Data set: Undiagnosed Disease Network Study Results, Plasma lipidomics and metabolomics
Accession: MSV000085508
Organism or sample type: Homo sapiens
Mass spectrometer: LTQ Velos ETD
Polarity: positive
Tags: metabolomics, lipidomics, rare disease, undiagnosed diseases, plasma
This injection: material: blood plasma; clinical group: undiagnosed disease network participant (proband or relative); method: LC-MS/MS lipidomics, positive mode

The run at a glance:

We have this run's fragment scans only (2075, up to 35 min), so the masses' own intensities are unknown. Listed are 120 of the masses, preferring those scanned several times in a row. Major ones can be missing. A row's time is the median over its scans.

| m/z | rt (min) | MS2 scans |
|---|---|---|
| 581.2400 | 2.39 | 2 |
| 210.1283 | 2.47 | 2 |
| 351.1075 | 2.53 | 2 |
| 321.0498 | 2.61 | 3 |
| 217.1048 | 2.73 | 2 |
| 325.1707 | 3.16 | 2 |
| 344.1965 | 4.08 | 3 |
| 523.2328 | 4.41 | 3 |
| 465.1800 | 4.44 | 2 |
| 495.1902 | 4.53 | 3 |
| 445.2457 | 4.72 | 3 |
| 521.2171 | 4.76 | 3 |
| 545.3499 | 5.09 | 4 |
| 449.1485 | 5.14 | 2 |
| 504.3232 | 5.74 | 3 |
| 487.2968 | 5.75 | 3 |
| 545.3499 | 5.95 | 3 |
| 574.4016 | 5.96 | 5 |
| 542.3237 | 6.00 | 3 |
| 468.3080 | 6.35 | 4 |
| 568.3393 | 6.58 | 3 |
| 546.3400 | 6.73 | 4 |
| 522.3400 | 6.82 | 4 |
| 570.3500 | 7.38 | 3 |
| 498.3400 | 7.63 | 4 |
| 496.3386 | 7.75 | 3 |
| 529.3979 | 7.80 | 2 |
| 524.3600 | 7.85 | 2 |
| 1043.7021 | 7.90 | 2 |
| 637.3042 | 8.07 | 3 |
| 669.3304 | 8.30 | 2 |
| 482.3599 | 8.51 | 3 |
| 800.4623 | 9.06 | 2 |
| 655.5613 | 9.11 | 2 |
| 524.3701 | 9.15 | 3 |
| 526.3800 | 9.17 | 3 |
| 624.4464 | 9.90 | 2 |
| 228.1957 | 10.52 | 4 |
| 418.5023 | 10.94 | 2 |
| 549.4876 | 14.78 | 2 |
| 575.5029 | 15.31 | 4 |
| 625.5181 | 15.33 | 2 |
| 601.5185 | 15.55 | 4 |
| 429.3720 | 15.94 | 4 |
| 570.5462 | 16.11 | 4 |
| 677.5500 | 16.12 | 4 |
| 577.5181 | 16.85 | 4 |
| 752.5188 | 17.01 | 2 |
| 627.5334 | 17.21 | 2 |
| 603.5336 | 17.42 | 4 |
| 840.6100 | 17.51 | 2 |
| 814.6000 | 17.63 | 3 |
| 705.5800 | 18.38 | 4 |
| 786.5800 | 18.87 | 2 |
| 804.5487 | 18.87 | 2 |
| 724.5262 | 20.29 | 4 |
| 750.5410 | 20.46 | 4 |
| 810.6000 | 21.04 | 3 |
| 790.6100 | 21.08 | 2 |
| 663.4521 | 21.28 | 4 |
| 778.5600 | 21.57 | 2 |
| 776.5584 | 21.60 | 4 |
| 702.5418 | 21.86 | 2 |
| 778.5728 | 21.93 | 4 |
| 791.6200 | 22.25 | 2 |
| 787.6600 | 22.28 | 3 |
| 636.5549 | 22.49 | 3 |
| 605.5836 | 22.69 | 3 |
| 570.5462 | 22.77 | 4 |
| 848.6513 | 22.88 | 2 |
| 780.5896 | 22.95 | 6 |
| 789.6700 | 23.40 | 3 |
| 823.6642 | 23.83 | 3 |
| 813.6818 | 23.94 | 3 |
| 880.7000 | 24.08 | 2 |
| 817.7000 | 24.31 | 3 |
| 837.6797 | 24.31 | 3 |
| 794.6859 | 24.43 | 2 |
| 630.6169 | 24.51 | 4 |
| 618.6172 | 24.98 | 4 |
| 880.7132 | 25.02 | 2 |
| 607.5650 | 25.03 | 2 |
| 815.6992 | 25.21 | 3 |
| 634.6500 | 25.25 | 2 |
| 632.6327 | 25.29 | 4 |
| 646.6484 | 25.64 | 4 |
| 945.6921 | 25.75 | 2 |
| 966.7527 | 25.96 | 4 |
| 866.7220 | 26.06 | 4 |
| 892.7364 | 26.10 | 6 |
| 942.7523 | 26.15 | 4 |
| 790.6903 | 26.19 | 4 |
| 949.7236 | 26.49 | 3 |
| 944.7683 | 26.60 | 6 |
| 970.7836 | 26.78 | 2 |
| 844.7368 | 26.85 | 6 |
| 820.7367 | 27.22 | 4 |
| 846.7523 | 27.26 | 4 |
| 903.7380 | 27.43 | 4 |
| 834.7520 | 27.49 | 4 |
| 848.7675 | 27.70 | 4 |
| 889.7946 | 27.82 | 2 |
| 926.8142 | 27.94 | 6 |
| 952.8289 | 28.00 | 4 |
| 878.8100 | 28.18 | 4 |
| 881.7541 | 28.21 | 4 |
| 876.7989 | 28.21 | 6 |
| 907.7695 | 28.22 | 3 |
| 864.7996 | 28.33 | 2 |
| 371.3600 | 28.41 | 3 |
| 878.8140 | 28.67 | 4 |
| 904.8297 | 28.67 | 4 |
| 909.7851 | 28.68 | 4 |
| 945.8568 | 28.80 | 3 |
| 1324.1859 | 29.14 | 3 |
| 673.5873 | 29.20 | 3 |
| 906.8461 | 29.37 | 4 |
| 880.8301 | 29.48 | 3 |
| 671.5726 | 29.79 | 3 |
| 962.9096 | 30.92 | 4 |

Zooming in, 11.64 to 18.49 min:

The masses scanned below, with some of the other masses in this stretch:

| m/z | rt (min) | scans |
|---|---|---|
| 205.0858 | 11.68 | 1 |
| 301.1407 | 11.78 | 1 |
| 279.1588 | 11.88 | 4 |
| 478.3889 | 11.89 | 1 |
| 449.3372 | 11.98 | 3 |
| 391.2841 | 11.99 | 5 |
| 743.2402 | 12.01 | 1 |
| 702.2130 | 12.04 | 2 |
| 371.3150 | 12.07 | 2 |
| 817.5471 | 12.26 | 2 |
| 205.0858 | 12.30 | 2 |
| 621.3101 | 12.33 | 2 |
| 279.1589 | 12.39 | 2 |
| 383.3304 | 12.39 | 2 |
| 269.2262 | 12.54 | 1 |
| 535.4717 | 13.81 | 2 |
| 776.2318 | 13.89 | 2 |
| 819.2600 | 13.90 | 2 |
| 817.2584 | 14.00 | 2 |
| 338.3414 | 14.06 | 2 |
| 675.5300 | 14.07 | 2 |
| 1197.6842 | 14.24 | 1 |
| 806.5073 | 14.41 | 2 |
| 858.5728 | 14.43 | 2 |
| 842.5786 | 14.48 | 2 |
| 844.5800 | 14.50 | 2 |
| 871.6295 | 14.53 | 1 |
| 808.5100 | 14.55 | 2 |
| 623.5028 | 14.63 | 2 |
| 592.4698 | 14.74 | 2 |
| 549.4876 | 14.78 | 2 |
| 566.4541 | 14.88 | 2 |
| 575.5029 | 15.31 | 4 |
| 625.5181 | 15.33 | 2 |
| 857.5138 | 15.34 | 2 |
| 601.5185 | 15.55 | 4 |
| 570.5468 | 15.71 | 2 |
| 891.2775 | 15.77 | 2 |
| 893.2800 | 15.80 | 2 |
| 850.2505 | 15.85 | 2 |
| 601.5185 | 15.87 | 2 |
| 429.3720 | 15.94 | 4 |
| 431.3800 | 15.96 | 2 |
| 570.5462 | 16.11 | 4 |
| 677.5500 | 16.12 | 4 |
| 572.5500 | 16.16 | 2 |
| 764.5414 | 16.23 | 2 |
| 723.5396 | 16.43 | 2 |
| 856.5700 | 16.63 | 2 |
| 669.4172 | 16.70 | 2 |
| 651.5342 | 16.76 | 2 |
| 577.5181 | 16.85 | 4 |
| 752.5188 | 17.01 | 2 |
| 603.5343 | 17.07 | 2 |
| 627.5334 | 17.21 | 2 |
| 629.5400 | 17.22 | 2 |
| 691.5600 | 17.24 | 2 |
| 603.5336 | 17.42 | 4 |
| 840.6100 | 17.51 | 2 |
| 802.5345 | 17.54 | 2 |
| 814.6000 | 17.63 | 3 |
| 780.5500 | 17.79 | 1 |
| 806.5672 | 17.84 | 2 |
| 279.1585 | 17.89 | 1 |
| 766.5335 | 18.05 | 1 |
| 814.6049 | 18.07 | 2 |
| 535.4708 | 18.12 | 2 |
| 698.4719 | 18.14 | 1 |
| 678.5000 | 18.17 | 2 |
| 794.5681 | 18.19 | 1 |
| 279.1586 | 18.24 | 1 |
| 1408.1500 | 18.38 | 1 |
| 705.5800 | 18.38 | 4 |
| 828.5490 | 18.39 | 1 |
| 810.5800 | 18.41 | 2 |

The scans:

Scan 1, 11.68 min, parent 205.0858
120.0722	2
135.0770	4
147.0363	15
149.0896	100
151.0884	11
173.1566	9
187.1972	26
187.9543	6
Tentative composition C12H13O3+. A better scan would help confirm this. Much of the strong signal is not assigned to this ion.

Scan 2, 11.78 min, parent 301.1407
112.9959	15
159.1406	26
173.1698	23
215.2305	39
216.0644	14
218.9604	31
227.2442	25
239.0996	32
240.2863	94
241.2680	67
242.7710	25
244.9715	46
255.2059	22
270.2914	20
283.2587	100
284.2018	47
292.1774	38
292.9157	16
Tentative composition C16H22NaO4+. A better scan would help confirm this. Much of the strong signal is not assigned to this ion.

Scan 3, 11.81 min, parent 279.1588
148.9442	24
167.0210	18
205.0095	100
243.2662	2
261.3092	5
The ion is C16H23O4+. A better scan would help confirm this. Much of the strong signal is not assigned to this ion.

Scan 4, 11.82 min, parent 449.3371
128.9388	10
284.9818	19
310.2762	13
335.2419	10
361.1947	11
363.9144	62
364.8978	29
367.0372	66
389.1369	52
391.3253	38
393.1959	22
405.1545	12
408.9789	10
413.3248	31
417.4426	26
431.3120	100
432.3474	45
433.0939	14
Tentative composition C26H45N2O4+. A better scan would help confirm this. Much of the strong signal is not assigned to this ion.

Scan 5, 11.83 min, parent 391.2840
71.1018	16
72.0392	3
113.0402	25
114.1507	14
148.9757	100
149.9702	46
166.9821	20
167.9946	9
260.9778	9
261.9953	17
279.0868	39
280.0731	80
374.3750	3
Tentative composition C24H39O4+. A better scan would help confirm this. Much of the strong signal is not assigned to this ion.

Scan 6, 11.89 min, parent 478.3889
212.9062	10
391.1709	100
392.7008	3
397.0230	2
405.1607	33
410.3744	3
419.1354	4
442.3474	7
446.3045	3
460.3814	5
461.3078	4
Tentative composition C29H52NO4+. A better scan would help confirm this. Much of the strong signal is not assigned to this ion.

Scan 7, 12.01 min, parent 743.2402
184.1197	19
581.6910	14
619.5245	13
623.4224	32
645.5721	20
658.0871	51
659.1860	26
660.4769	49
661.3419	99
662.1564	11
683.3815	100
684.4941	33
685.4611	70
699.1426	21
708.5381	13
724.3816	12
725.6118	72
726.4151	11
Tentative composition C33H43O19+. A better scan would help confirm this. Much of the strong signal is not assigned to this ion.

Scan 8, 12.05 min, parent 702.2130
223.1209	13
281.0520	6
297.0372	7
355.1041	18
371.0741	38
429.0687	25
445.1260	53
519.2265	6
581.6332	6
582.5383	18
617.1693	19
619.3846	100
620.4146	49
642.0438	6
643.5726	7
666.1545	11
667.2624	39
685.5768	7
Reads as siloxane background ion. A better scan would help confirm this. Confidence 0.93.

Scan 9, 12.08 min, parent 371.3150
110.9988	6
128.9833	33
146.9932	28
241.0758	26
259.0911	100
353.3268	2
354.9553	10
The ion is C22H43O4+. A better scan would help confirm this. Much of the strong signal is not assigned to this ion.

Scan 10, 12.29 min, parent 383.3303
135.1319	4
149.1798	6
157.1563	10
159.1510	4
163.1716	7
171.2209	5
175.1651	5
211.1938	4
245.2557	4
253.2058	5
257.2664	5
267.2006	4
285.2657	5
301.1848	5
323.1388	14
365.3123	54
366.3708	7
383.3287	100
Tentative composition C27H43O+. A better scan would help confirm this.

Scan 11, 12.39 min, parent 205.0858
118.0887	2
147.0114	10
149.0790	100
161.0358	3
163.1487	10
Tentative composition C12H13O3+. A better scan would help confirm this. Much of the strong signal is not assigned to this ion.

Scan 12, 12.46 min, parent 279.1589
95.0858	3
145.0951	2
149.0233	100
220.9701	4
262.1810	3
Ion C16H23O4+, likely [M+H]+ of C16H22O4; structure open. Confidence 0.96. Class: Benzene and substituted derivatives.
Fragment ions: 149.0233 C8H5O3+ (C8H18O lost)

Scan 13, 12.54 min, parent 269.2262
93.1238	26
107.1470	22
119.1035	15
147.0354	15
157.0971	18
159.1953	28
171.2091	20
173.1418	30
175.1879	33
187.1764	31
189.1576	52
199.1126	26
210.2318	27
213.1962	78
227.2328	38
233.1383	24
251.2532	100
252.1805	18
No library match. Formula: undetermined.

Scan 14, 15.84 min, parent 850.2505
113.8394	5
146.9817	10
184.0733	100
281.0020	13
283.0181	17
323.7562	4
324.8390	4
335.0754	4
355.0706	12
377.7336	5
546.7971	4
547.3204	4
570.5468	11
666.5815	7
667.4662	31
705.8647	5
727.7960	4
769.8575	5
Reads as siloxane background ion. A better scan would help confirm this. Confidence 0.93.

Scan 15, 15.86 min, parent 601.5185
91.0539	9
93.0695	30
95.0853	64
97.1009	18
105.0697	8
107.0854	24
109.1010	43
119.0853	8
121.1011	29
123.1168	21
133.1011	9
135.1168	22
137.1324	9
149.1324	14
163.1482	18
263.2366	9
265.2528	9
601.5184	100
Ion C39H69O4+, likely [M+H-H2O]+ of C39H70O5; structure open. Confidence 0.82.
Fragment ions: 91.0539 C7H7+ | 93.0695 C7H9+ | 95.0853 C7H11+ | 97.1009 C7H13+ | 105.0697 C8H9+ | 107.0854 C8H11+ | 109.1010 C8H13+ | 119.0853 C9H11+ | 121.1011 C9H13+ | 123.1168 C9H15+ | 133.1011 C10H13+ | 135.1168 C10H15+ | 137.1324 C10H17+ | 149.1324 C11H17+ | 163.1482 C12H19+ | 263.2366 C18H31O+ | 265.2528 C18H33O+ | 601.5184 C39H69O4+ precursor

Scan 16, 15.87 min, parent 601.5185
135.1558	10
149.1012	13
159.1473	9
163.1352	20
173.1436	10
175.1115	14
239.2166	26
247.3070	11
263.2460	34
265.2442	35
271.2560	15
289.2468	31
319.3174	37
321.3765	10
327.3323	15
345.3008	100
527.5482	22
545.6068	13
Tentative composition C39H69O4+.

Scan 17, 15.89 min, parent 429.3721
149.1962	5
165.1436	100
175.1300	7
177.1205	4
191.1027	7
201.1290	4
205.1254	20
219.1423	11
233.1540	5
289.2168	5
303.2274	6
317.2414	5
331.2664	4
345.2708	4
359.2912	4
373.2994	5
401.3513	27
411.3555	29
The ion is C29H49O2+. A better scan would help confirm this. Much of the strong signal is not assigned to this ion.

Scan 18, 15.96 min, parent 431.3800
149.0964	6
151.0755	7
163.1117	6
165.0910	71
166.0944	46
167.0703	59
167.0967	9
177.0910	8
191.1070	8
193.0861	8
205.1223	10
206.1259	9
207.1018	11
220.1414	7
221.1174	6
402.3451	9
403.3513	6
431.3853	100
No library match. Formula: undetermined. Fragments with one fitting formula: 163.1117 C11H15O+, 151.0755 C9H11O2+, 149.0964 C10H13O+.

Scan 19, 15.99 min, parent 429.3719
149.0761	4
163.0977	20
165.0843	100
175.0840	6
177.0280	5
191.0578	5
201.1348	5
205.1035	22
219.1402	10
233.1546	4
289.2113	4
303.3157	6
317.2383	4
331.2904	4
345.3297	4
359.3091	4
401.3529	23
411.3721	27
The ion is C29H49O2+. A better scan would help confirm this. Much of the strong signal is not assigned to this ion.

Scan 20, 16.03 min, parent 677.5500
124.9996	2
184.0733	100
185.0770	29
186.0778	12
Reads as inorganic or metal-containing ion. A better scan would help confirm this. Confidence 0.78.

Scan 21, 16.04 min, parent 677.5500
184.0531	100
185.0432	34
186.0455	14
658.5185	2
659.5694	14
Reads as inorganic or metal-containing ion. A better scan would help confirm this. Confidence 0.78.

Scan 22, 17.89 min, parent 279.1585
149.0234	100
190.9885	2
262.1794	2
Ion C16H23O4+, likely [M+H]+ of C16H22O4; structure open. Confidence 0.92. Class: Benzene and substituted derivatives.
Fragment ions: 149.0234 C8H5O3+ (C8H18O lost)
Possible structures for C16H22O4 [M+H]+ (probability): Diisobutyl phthalate, CC(C)COC(=O)c1ccccc1C(=O)OCC(C)C 29% | Dibutyl phthalate, CCCCOC(=O)c1ccccc1C(=O)OCCCC 7% | Octyl hydrogen phthalate, CCCCCCCCOC(=O)c1ccccc1C(=O)O 6% | something else 58%

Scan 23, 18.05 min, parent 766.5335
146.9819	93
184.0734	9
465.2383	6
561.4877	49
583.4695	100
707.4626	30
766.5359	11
Ion C41H78NNaO8P+, likely [M+Na]+ of C41H78NO8P; structure open. Confidence 0.99. Class: Glycerophospholipids.
Fragment ions: 146.9819 C2H5NaO4P+ | 465.2383 C23H39NaO6P+ | 561.4877 C36H65O4+ | 707.4626 C38H69NaO8P+ (C3H9N lost) | 766.5359 C41H78NNaO8P+ precursor

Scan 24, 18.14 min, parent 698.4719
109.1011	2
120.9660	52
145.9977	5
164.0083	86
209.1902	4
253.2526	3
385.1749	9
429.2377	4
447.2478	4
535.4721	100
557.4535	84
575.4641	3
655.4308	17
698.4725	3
Ion C36H70NNaO8P+, likely [M+Na]+ of C36H70NO8P; structure open. Confidence 0.99. Class: Glycerophospholipids.
Fragment ions: 145.9977 C2H6NNaO3P+ | 164.0083 C2H8NNaO4P+ | 385.1749 C17H31NaO6P+ | 429.2377 C20H39NaO6P+ | 535.4721 C34H63O4+ (C2H7NNaO4P lost) | 557.4535 C34H62NaO4+ (C2H8NO4P lost) | 655.4308 C34H65NaO8P+ (C2H5N lost) | 698.4725 C36H70NNaO8P+ precursor

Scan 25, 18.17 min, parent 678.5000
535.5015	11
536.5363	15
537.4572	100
Tentative composition C44H69ClNO2+. A better scan would help confirm this.

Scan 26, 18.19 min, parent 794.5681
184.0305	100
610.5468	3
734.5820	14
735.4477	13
Tentative composition C45H81NO8P+.

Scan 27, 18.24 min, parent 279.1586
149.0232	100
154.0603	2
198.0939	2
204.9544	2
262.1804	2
Ion C16H23O4+, likely [M+H]+ of C16H22O4; structure open. Confidence 0.77. Class: Benzene and substituted derivatives.
Fragment ions: 149.0232 C8H5O3+ (C8H18O lost)
Possible structures for C16H22O4 [M+H]+ (probability): Dibutyl phthalate, CCCCOC(=O)c1ccccc1C(=O)OCCCC 29% | Diisobutyl phthalate, CC(C)COC(=O)c1ccccc1C(=O)OCC(C)C 8% | Octyl hydrogen phthalate, CCCCCCCCOC(=O)c1ccccc1C(=O)O 6% | something else 57%

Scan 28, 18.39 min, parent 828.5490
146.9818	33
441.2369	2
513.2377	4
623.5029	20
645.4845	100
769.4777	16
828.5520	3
Ion C46H80NNaO8P+, likely [M+Na]+ of C46H80NO8P; structure open. Confidence 0.98. Class: Glycerophospholipids.
Fragment ions: 146.9818 C2H5NaO4P+ | 513.2377 C27H39NaO6P+ | 769.4777 C43H71NaO8P+ (C3H9N lost) | 828.5520 C46H80NNaO8P+ precursor

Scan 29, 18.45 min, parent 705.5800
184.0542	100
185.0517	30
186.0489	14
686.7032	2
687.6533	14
Tentative composition C40H82O7P+. A better scan would help confirm this. Much of the strong signal is not assigned to this ion.

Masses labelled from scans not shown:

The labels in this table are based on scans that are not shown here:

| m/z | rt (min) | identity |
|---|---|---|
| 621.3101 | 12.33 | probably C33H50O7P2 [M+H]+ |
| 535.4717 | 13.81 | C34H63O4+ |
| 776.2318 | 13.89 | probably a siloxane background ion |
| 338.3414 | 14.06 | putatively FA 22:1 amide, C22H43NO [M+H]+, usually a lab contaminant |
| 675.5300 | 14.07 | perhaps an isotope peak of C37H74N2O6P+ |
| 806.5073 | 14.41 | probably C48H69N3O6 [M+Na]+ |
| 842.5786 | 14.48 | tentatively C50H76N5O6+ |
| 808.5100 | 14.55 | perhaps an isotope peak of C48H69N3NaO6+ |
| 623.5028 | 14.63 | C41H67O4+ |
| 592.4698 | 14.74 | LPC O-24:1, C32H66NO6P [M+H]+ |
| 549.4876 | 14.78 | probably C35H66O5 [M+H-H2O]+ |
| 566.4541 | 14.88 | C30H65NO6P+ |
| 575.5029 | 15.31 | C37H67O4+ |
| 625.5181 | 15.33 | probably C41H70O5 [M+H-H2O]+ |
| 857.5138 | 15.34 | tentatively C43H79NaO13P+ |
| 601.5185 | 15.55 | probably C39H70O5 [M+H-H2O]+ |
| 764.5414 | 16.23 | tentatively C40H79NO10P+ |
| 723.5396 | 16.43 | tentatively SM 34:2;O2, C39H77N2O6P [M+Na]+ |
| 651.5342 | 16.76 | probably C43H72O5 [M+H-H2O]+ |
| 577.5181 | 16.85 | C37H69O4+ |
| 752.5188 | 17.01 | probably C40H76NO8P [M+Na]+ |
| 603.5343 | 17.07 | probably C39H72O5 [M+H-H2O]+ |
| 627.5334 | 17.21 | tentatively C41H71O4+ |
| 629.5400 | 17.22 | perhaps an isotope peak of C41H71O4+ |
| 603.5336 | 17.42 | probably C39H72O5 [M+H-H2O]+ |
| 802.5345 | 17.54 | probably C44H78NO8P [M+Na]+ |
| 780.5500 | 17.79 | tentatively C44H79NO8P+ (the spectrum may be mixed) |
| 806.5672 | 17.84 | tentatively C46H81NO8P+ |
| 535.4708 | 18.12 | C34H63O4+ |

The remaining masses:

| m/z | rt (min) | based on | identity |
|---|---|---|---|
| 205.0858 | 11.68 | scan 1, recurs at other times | tentatively C12H13O3+ (the spectrum may be mixed) (perhaps background, or a peak's tail) |
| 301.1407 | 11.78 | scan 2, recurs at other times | tentatively C16H22NaO4+ (the spectrum may be mixed) (perhaps background, or a peak's tail) |
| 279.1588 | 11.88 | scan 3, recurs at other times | probably C16H23O4+ (the spectrum may be mixed) (perhaps background, or a peak's tail) |
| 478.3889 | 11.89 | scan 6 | tentatively C29H52NO4+ (the spectrum may be mixed) |
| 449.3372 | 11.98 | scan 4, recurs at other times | tentatively C26H45N2O4+ (the spectrum may be mixed) (perhaps background, or a peak's tail) |
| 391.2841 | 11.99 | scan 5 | tentatively C24H39O4+ (the spectrum may be mixed) |
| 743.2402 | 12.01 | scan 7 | tentatively C33H43O19+ (the spectrum may be mixed) |
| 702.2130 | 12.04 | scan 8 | probably a siloxane background ion |
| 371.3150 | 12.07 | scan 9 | probably C22H43O4+ (the spectrum may be mixed) |
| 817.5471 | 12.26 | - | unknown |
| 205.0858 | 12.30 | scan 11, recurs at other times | tentatively C12H13O3+ (the spectrum may be mixed) (perhaps background, or a peak's tail) |
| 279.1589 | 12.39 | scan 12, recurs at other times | probably C16H22O4 [M+H]+ (perhaps background, or a peak's tail) |
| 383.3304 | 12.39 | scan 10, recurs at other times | tentatively C27H43O+ (perhaps background, or a peak's tail) |
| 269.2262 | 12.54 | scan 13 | unknown |
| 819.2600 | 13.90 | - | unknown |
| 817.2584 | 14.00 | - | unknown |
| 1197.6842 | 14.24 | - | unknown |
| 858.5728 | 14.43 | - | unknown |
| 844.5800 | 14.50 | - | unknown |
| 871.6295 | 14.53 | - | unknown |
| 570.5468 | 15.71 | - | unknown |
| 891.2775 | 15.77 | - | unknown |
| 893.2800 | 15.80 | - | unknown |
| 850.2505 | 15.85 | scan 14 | probably a siloxane background ion |
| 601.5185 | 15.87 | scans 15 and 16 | probably C39H70O5 [M+H-H2O]+ |
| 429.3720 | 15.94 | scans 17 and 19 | probably C29H49O2+ (the spectrum may be mixed) |
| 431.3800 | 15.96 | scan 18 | unknown |
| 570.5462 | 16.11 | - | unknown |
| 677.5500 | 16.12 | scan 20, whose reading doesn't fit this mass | unknown |
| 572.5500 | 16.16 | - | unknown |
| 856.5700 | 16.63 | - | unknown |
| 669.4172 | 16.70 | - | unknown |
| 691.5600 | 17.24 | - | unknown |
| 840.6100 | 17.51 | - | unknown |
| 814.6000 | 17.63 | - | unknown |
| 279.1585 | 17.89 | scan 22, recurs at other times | probably C16H22O4 [M+H]+ (perhaps background, or a peak's tail) |
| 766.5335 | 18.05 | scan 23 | probably C41H78NO8P [M+Na]+ |
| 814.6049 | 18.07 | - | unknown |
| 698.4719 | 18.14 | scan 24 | probably C36H70NO8P [M+Na]+ |
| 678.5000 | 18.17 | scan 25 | tentatively C44H69ClNO2+ |
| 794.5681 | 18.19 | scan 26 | tentatively C45H81NO8P+ |
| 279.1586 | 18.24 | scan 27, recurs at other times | probably C16H22O4 [M+H]+ (perhaps background, or a peak's tail) |
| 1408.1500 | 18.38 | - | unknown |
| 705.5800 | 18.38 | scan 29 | tentatively C40H82O7P+ (the spectrum may be mixed) |
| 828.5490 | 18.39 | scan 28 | probably C46H80NO8P [M+Na]+ |
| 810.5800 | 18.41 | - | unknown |